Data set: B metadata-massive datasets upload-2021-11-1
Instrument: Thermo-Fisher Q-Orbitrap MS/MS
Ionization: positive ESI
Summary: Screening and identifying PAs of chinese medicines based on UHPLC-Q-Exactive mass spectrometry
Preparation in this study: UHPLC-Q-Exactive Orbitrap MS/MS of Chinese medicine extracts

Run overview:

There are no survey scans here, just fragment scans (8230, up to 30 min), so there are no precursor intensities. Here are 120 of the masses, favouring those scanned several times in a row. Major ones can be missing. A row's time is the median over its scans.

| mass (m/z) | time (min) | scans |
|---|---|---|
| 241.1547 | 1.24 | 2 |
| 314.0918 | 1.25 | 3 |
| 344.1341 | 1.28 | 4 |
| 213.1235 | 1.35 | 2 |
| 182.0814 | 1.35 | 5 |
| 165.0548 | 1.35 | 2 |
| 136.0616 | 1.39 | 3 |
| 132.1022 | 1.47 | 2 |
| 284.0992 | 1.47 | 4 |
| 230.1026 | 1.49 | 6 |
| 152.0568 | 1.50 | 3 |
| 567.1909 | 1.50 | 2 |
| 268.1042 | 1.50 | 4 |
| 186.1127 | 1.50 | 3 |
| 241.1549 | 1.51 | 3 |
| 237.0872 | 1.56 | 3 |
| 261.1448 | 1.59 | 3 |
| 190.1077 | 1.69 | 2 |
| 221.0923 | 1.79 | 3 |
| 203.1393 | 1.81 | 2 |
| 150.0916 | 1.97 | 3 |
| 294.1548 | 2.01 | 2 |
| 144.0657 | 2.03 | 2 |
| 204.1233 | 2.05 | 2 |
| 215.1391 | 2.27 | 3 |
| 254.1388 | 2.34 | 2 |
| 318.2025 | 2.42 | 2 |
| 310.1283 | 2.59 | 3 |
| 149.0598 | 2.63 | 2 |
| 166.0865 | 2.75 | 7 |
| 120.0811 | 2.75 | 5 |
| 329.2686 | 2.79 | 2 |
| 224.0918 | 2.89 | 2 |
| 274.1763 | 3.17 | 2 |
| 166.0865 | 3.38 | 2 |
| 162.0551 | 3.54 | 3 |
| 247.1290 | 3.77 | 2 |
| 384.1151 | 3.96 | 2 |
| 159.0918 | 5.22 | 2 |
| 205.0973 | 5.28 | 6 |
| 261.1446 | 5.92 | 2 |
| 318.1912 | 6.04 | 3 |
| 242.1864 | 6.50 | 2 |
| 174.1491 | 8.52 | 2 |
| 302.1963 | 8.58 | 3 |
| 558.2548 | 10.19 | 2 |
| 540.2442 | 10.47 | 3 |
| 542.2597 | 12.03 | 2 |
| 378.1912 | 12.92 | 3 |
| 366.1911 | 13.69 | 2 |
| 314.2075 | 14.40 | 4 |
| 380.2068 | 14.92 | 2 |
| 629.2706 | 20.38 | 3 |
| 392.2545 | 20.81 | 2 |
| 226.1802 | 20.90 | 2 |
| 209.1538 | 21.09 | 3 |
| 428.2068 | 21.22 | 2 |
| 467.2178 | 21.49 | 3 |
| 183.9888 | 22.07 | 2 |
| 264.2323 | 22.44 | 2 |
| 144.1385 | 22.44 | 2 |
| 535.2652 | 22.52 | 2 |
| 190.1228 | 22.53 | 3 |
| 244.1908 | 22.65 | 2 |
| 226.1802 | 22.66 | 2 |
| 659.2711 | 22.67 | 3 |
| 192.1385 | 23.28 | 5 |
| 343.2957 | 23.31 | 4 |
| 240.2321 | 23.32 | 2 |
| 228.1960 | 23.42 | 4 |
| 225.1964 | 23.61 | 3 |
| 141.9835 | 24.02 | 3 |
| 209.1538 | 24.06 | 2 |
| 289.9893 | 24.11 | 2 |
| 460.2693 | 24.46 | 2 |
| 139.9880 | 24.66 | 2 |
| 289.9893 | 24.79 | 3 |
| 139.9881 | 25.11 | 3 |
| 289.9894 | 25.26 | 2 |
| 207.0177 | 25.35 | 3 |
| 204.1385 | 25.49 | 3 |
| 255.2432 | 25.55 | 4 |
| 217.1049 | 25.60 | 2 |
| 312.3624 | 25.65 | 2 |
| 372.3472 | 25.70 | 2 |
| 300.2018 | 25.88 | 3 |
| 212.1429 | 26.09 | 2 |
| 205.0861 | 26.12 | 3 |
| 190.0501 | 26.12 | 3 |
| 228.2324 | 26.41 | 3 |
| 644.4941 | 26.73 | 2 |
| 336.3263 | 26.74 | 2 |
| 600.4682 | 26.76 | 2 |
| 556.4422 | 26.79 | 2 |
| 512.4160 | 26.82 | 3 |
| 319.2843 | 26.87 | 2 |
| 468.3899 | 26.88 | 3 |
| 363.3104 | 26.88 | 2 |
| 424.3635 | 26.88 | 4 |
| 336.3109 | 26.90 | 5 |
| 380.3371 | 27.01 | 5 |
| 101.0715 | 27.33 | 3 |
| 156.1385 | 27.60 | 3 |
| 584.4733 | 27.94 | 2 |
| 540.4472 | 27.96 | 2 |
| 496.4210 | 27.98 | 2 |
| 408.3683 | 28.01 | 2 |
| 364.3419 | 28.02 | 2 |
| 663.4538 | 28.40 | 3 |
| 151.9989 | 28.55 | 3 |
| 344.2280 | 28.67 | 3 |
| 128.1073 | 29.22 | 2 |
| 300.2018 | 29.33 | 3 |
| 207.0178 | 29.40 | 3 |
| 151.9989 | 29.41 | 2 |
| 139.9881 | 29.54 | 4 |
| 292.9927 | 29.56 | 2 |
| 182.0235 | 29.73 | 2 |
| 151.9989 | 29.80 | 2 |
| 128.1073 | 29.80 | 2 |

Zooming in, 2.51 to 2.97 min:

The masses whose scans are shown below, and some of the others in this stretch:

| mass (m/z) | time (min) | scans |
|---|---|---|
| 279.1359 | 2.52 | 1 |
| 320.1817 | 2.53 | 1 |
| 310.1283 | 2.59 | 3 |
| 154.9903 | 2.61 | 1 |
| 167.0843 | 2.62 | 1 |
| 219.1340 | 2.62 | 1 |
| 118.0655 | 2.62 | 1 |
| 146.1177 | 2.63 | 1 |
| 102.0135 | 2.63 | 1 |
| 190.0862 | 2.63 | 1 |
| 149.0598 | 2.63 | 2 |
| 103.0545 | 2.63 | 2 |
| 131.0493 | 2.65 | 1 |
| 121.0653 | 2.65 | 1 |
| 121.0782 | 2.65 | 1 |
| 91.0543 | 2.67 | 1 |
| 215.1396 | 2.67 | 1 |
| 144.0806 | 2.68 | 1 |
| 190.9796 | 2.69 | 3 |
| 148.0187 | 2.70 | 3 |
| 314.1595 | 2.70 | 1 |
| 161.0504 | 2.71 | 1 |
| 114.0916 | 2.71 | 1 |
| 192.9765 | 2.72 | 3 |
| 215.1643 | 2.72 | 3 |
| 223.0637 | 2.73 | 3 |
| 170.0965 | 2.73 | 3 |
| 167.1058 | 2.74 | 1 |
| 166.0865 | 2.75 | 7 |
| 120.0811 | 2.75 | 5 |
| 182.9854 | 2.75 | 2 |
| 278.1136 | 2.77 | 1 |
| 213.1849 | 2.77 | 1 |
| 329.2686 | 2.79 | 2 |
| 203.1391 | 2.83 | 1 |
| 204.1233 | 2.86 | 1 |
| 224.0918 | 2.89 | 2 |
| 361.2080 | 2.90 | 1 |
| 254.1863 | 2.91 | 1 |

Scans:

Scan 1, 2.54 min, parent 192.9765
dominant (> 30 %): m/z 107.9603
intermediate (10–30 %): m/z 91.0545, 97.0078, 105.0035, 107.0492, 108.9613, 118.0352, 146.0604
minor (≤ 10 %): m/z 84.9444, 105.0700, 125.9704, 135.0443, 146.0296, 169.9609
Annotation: Formula: undetermined. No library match.

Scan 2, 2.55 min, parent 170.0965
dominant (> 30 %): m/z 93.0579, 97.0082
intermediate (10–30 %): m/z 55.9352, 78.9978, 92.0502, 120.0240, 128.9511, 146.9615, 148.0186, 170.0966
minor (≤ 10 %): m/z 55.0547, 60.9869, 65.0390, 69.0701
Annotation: Mass differences fit C6H6 to 92.0502. Ion formula C12H12N+; adduct and structure open.

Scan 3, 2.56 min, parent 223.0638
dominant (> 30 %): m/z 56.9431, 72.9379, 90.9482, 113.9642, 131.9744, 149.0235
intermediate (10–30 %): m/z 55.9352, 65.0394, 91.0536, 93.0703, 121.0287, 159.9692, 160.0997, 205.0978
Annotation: Likely iron adduct ion: FeC8H15N4+. (p = 0.82)

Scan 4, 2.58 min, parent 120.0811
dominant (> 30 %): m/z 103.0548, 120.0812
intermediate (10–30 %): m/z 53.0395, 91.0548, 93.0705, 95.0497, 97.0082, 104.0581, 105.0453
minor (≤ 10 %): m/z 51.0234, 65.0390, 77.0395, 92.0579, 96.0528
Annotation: Ion formula C8H10N+; adduct and structure open. Possibly formed in the source. (p = 1.00)

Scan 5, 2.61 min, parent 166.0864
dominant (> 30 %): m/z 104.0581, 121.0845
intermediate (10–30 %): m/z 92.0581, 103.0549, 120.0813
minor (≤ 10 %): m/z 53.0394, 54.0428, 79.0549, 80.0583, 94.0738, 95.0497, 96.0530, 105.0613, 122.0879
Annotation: Mass differences fit CH2O2 to 120.0813. Ion formula C9H12NO2+; adduct and structure open. Some main peaks are unassigned, so the spectrum may be mixed.

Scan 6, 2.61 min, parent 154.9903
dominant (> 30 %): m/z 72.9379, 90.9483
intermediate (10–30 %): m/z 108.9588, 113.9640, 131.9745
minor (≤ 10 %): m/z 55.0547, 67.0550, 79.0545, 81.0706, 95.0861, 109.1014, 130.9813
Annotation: Likely iron adduct ion: FeC4H7N2O+. (p = 0.97)

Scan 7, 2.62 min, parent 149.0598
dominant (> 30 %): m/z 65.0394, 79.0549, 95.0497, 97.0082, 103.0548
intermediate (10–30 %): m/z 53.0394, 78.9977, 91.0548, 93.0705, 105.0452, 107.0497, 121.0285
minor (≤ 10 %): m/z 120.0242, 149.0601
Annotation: Ion formula C9H9O2+; adduct and structure open. (p = 1.00)

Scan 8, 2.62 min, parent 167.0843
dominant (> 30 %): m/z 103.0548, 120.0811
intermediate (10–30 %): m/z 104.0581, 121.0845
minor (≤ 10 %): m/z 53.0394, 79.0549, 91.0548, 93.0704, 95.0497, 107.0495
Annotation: Fragments with one fitting formula: 103.0548 C8H7+, 93.0704 C7H9+, 91.0548 C7H7+. Formula: undetermined. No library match.

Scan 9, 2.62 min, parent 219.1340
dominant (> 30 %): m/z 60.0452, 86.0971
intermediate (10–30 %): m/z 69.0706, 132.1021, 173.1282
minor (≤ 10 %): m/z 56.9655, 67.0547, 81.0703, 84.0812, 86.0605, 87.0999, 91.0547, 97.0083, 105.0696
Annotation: Mass differences fit CH2O2 to 173.1282. Tentatively Serylleucine, CC(C)CC(NC(=O)C(N)CO)C(=O)O or a related isomer (C9H18N2O4, [M+H]+). (p = 0.63) Class: Carboxylic acids and derivatives.

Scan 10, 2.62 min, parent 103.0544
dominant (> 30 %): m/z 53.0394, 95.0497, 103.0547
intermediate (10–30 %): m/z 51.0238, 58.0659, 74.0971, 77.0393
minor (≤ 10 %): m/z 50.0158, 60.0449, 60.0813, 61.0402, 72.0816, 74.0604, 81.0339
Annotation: Ion formula C8H7+; adduct and structure open.

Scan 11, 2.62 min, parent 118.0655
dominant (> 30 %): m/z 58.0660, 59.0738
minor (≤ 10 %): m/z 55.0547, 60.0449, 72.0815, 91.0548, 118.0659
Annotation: Ion formula C8H8N+; adduct and structure open.

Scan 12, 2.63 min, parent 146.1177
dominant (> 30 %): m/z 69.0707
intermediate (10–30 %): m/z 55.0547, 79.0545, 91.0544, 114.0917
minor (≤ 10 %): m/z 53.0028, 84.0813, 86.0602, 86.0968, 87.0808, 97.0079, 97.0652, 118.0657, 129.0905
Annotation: Ion formula C7H16NO2+; adduct and structure open. (p = 1.00)

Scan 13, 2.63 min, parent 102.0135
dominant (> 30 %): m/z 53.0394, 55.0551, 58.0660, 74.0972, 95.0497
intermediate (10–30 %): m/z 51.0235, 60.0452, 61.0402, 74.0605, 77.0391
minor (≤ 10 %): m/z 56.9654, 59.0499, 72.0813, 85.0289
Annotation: Formula: undetermined. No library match.

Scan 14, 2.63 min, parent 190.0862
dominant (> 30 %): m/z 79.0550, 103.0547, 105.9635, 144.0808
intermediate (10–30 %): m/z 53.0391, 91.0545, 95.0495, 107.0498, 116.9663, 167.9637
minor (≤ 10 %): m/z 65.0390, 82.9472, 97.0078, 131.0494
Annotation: Peaks explained: 144.0808 C10H10N+, 107.0498 C7H7O+, 103.0547 C8H7+, 79.0550 C6H7+. Ion C11H12NO2+, likely [M+H]+ of C11H11NO2; structure open. (p = 0.96)

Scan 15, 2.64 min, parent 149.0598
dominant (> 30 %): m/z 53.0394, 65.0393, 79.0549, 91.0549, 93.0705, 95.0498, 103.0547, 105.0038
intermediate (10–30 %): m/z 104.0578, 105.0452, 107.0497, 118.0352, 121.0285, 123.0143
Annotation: Ion formula C9H9O2+; adduct and structure open. (p = 1.00).
Ranked candidates for C9H8O2 [M+H]+:
  7% 3-Isochromanone, O=C1Cc2ccccc2CO1
  3% 3,4-dihydroisocoumarin, O=C1OCCc2ccccc21
  90% something else

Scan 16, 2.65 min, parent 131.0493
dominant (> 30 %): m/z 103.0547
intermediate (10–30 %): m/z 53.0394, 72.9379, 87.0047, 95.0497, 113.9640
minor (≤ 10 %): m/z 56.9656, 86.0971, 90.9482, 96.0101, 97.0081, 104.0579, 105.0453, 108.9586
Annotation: Mass differences fit CO to 103.0547. [M+H-H2O]+ of C9H8O2, probably Cinnamic acid, O=C(O)C=Cc1ccccc1. (p = 0.70).
Ranked candidates for C9H8O2 [M+H-H2O]+:
  70% Cinnamic acid, O=C(O)C=Cc1ccccc1
  30% something else

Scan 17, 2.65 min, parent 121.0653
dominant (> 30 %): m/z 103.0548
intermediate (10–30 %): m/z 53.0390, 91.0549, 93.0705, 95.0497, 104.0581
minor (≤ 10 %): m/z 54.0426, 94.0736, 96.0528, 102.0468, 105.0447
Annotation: Fragments: 103.0548 C8H7+, 91.0549 C7H7+. Ion formula C8H9O+; adduct and structure open. (p = 1.00)

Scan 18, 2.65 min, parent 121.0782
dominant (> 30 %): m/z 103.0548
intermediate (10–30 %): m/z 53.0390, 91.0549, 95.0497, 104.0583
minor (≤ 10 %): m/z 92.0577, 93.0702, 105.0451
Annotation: Fragments with one fitting formula: 105.0451 C6H5N2+, 93.0702 C7H9+, 91.0549 C7H7+, 53.0390 C4H5+. Formula: undetermined. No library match.

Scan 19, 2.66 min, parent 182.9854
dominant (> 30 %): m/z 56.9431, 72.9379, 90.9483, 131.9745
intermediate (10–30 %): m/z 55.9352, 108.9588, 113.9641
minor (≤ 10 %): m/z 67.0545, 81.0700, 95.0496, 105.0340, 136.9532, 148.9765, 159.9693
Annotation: Likely inorganic or metal-containing ion. (p = 0.80)

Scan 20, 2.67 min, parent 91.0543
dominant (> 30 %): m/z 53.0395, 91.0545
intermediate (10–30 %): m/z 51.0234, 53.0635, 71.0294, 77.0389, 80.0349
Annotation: Ion formula C7H7+; adduct and structure open. (p = 0.91)

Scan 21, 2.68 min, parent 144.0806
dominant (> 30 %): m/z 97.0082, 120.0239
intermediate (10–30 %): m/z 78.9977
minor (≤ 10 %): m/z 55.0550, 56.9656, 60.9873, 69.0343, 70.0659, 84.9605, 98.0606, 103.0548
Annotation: Ion formula C10H10N+; adduct and structure open. Possibly formed in the source. Some main peaks are unassigned, so the spectrum may be mixed.

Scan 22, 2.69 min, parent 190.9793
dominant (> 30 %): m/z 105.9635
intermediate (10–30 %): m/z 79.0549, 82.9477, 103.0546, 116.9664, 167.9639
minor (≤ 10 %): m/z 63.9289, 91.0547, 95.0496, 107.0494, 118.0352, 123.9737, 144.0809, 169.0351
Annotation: Likely calcium adduct ion: CaC3H7N2O3S+. (p = 0.53)

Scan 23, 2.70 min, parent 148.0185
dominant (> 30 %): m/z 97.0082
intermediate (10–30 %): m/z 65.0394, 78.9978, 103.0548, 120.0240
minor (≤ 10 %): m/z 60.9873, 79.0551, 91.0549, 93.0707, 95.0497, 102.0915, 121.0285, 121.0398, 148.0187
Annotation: Best ion formula, uncertain: C11H2N+. Possibly formed in the source.

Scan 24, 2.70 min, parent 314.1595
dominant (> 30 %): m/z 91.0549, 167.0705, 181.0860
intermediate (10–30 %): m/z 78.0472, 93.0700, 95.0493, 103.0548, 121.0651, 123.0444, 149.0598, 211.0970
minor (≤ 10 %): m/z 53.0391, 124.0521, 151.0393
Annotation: Best ion formula, uncertain: C15H24NO6+. (p = 0.66)

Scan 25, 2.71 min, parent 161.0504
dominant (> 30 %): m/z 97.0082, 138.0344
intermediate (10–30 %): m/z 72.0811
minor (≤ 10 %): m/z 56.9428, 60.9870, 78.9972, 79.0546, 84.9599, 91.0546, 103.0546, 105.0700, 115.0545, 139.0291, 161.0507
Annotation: Formula: undetermined. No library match.

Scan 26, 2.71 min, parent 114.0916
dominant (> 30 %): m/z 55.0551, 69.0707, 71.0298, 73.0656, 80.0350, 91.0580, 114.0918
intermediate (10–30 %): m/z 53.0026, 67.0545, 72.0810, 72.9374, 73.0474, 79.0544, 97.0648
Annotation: Mass differences fit NH3 to 97.0648, H2O + NH3 to 79.0544, C2H2O to 72.0810, CH3NO to 69.0707. Assigned ions: 73.0656 C4H9O+, 72.0810 C4H10N+, 69.0707 C5H9+, 55.0551 C4H7+. Ion formula C6H12NO+; adduct and structure open. (p = 0.99)

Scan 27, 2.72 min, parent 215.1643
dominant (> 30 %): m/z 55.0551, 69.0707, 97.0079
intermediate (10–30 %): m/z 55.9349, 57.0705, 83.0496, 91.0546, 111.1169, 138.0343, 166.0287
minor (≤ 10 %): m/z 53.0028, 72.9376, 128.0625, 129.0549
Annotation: Ion formula C12H23O3+; adduct and structure open. (p = 0.98)

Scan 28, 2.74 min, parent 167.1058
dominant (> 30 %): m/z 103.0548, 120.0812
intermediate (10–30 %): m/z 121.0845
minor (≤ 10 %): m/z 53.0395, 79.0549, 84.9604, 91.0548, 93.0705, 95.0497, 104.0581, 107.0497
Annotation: Fragments with one fitting formula: 120.0812 C8H10N+, 95.0497 C6H7O+, 93.0705 C7H9+, 91.0548 C7H7+. Formula: undetermined. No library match.

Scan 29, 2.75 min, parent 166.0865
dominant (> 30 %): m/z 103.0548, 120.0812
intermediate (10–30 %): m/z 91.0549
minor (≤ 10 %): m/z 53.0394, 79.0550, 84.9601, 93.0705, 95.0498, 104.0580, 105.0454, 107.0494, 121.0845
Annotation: Level 2: Phenylalanine | C9H11NO2 | [M+H]+ | NC(Cc1ccccc1)C(=O)O. Class: Organic acids and derivatives > Carboxylic acids and derivatives.

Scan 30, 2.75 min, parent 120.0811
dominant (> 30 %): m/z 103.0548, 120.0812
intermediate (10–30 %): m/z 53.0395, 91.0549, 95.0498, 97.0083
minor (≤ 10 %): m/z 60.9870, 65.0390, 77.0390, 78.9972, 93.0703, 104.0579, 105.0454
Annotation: Ion formula C8H10N+; adduct and structure open. Possibly formed in the source. (p = 1.00)

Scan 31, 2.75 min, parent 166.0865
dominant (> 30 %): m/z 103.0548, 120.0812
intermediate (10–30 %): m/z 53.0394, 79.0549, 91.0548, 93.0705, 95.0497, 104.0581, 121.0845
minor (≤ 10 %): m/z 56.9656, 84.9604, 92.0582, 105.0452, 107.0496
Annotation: Level 3: C9H11NO2 | [M+H]+ | Phenylalanine or isomer | NC(Cc1ccccc1)C(=O)O. Class: Organic acids and derivatives > Carboxylic acids and derivatives.

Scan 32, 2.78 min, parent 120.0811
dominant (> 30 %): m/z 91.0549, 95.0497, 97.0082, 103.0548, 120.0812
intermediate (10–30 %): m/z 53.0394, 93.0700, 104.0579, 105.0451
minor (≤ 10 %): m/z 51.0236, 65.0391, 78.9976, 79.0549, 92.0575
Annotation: Ion formula C8H10N+; adduct and structure open. Possibly formed in the source. (p = 1.00)

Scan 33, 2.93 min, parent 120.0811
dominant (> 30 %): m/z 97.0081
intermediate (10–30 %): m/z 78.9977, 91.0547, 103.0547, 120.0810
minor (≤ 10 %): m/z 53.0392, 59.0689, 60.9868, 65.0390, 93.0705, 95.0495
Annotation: Mass differences fit NH3 to 103.0547. Ion formula C8H10N+; adduct and structure open. Some main peaks are unassigned, so the spectrum may be mixed.

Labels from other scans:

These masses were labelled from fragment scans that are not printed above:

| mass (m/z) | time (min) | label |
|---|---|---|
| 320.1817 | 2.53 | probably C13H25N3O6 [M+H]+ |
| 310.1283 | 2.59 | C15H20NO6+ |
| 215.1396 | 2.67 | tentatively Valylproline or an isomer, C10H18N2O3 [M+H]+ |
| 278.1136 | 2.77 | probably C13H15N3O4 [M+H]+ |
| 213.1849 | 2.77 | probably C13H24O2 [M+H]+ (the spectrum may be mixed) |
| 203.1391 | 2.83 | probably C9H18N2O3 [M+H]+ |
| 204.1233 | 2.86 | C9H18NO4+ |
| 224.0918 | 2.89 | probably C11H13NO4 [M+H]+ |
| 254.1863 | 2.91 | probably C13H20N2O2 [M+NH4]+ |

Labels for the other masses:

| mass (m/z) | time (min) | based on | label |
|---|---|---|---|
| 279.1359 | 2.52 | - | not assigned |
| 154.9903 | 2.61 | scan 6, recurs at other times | probably an iron adduct ion (perhaps background, or a peak's tail) |
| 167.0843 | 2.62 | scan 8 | not assigned |
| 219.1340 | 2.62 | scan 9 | tentatively Serylleucine or an isomer, C9H18N2O4 [M+H]+ |
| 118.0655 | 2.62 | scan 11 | probably C8H8N+ |
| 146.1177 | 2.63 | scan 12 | C7H16NO2+ |
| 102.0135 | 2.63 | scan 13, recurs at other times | not assigned (perhaps background, or a peak's tail) |
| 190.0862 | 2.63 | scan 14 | probably C11H11NO2 [M+H]+ |
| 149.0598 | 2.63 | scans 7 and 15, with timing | probably [M+H]+ of the molecule that gives 131.0493 (likely Cinnamic acid) |
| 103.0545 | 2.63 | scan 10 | probably C8H7+ |
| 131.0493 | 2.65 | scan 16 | likely Cinnamic acid, C9H8O2 [M+H-H2O]+ |
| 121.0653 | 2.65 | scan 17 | C8H9O+ |
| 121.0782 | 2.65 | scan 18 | not assigned |
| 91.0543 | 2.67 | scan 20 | C7H7+ |
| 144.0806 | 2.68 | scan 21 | probably C10H10N+ (the spectrum may be mixed) |
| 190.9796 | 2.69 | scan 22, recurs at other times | probably a calcium adduct ion (perhaps background, or a peak's tail) |
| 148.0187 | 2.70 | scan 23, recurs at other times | tentatively C11H2N+ (perhaps background, or a peak's tail) |
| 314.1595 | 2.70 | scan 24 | tentatively C15H24NO6+ |
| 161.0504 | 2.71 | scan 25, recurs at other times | not assigned (perhaps background, or a peak's tail) |
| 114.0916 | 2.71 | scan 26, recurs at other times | C6H12NO+ (perhaps background, or a peak's tail) |
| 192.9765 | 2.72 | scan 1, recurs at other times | not assigned (perhaps background, or a peak's tail) |
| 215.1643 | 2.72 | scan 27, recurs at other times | C12H23O3+ (perhaps background, or a peak's tail) |
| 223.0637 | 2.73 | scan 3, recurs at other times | probably an iron adduct ion (perhaps background, or a peak's tail) |
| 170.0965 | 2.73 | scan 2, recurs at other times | probably C12H12N+ (perhaps background, or a peak's tail) |
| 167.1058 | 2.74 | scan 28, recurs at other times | not assigned (perhaps background, or a peak's tail) |
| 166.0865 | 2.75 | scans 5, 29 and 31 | putatively Phenylalanine, C9H11NO2 [M+H]+ |
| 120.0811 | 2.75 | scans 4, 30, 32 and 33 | C8H10N+ |
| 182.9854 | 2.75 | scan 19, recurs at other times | probably an inorganic or metal-containing ion (perhaps background, or a peak's tail) |
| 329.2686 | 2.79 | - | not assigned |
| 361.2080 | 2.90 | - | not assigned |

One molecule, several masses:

- At 2.65 min, 2 masses probably come from one molecule, likely Cinnamic acid (C9H8O2): 131.0493 [M+H-H2O]+ and 149.0598 [M+H]+.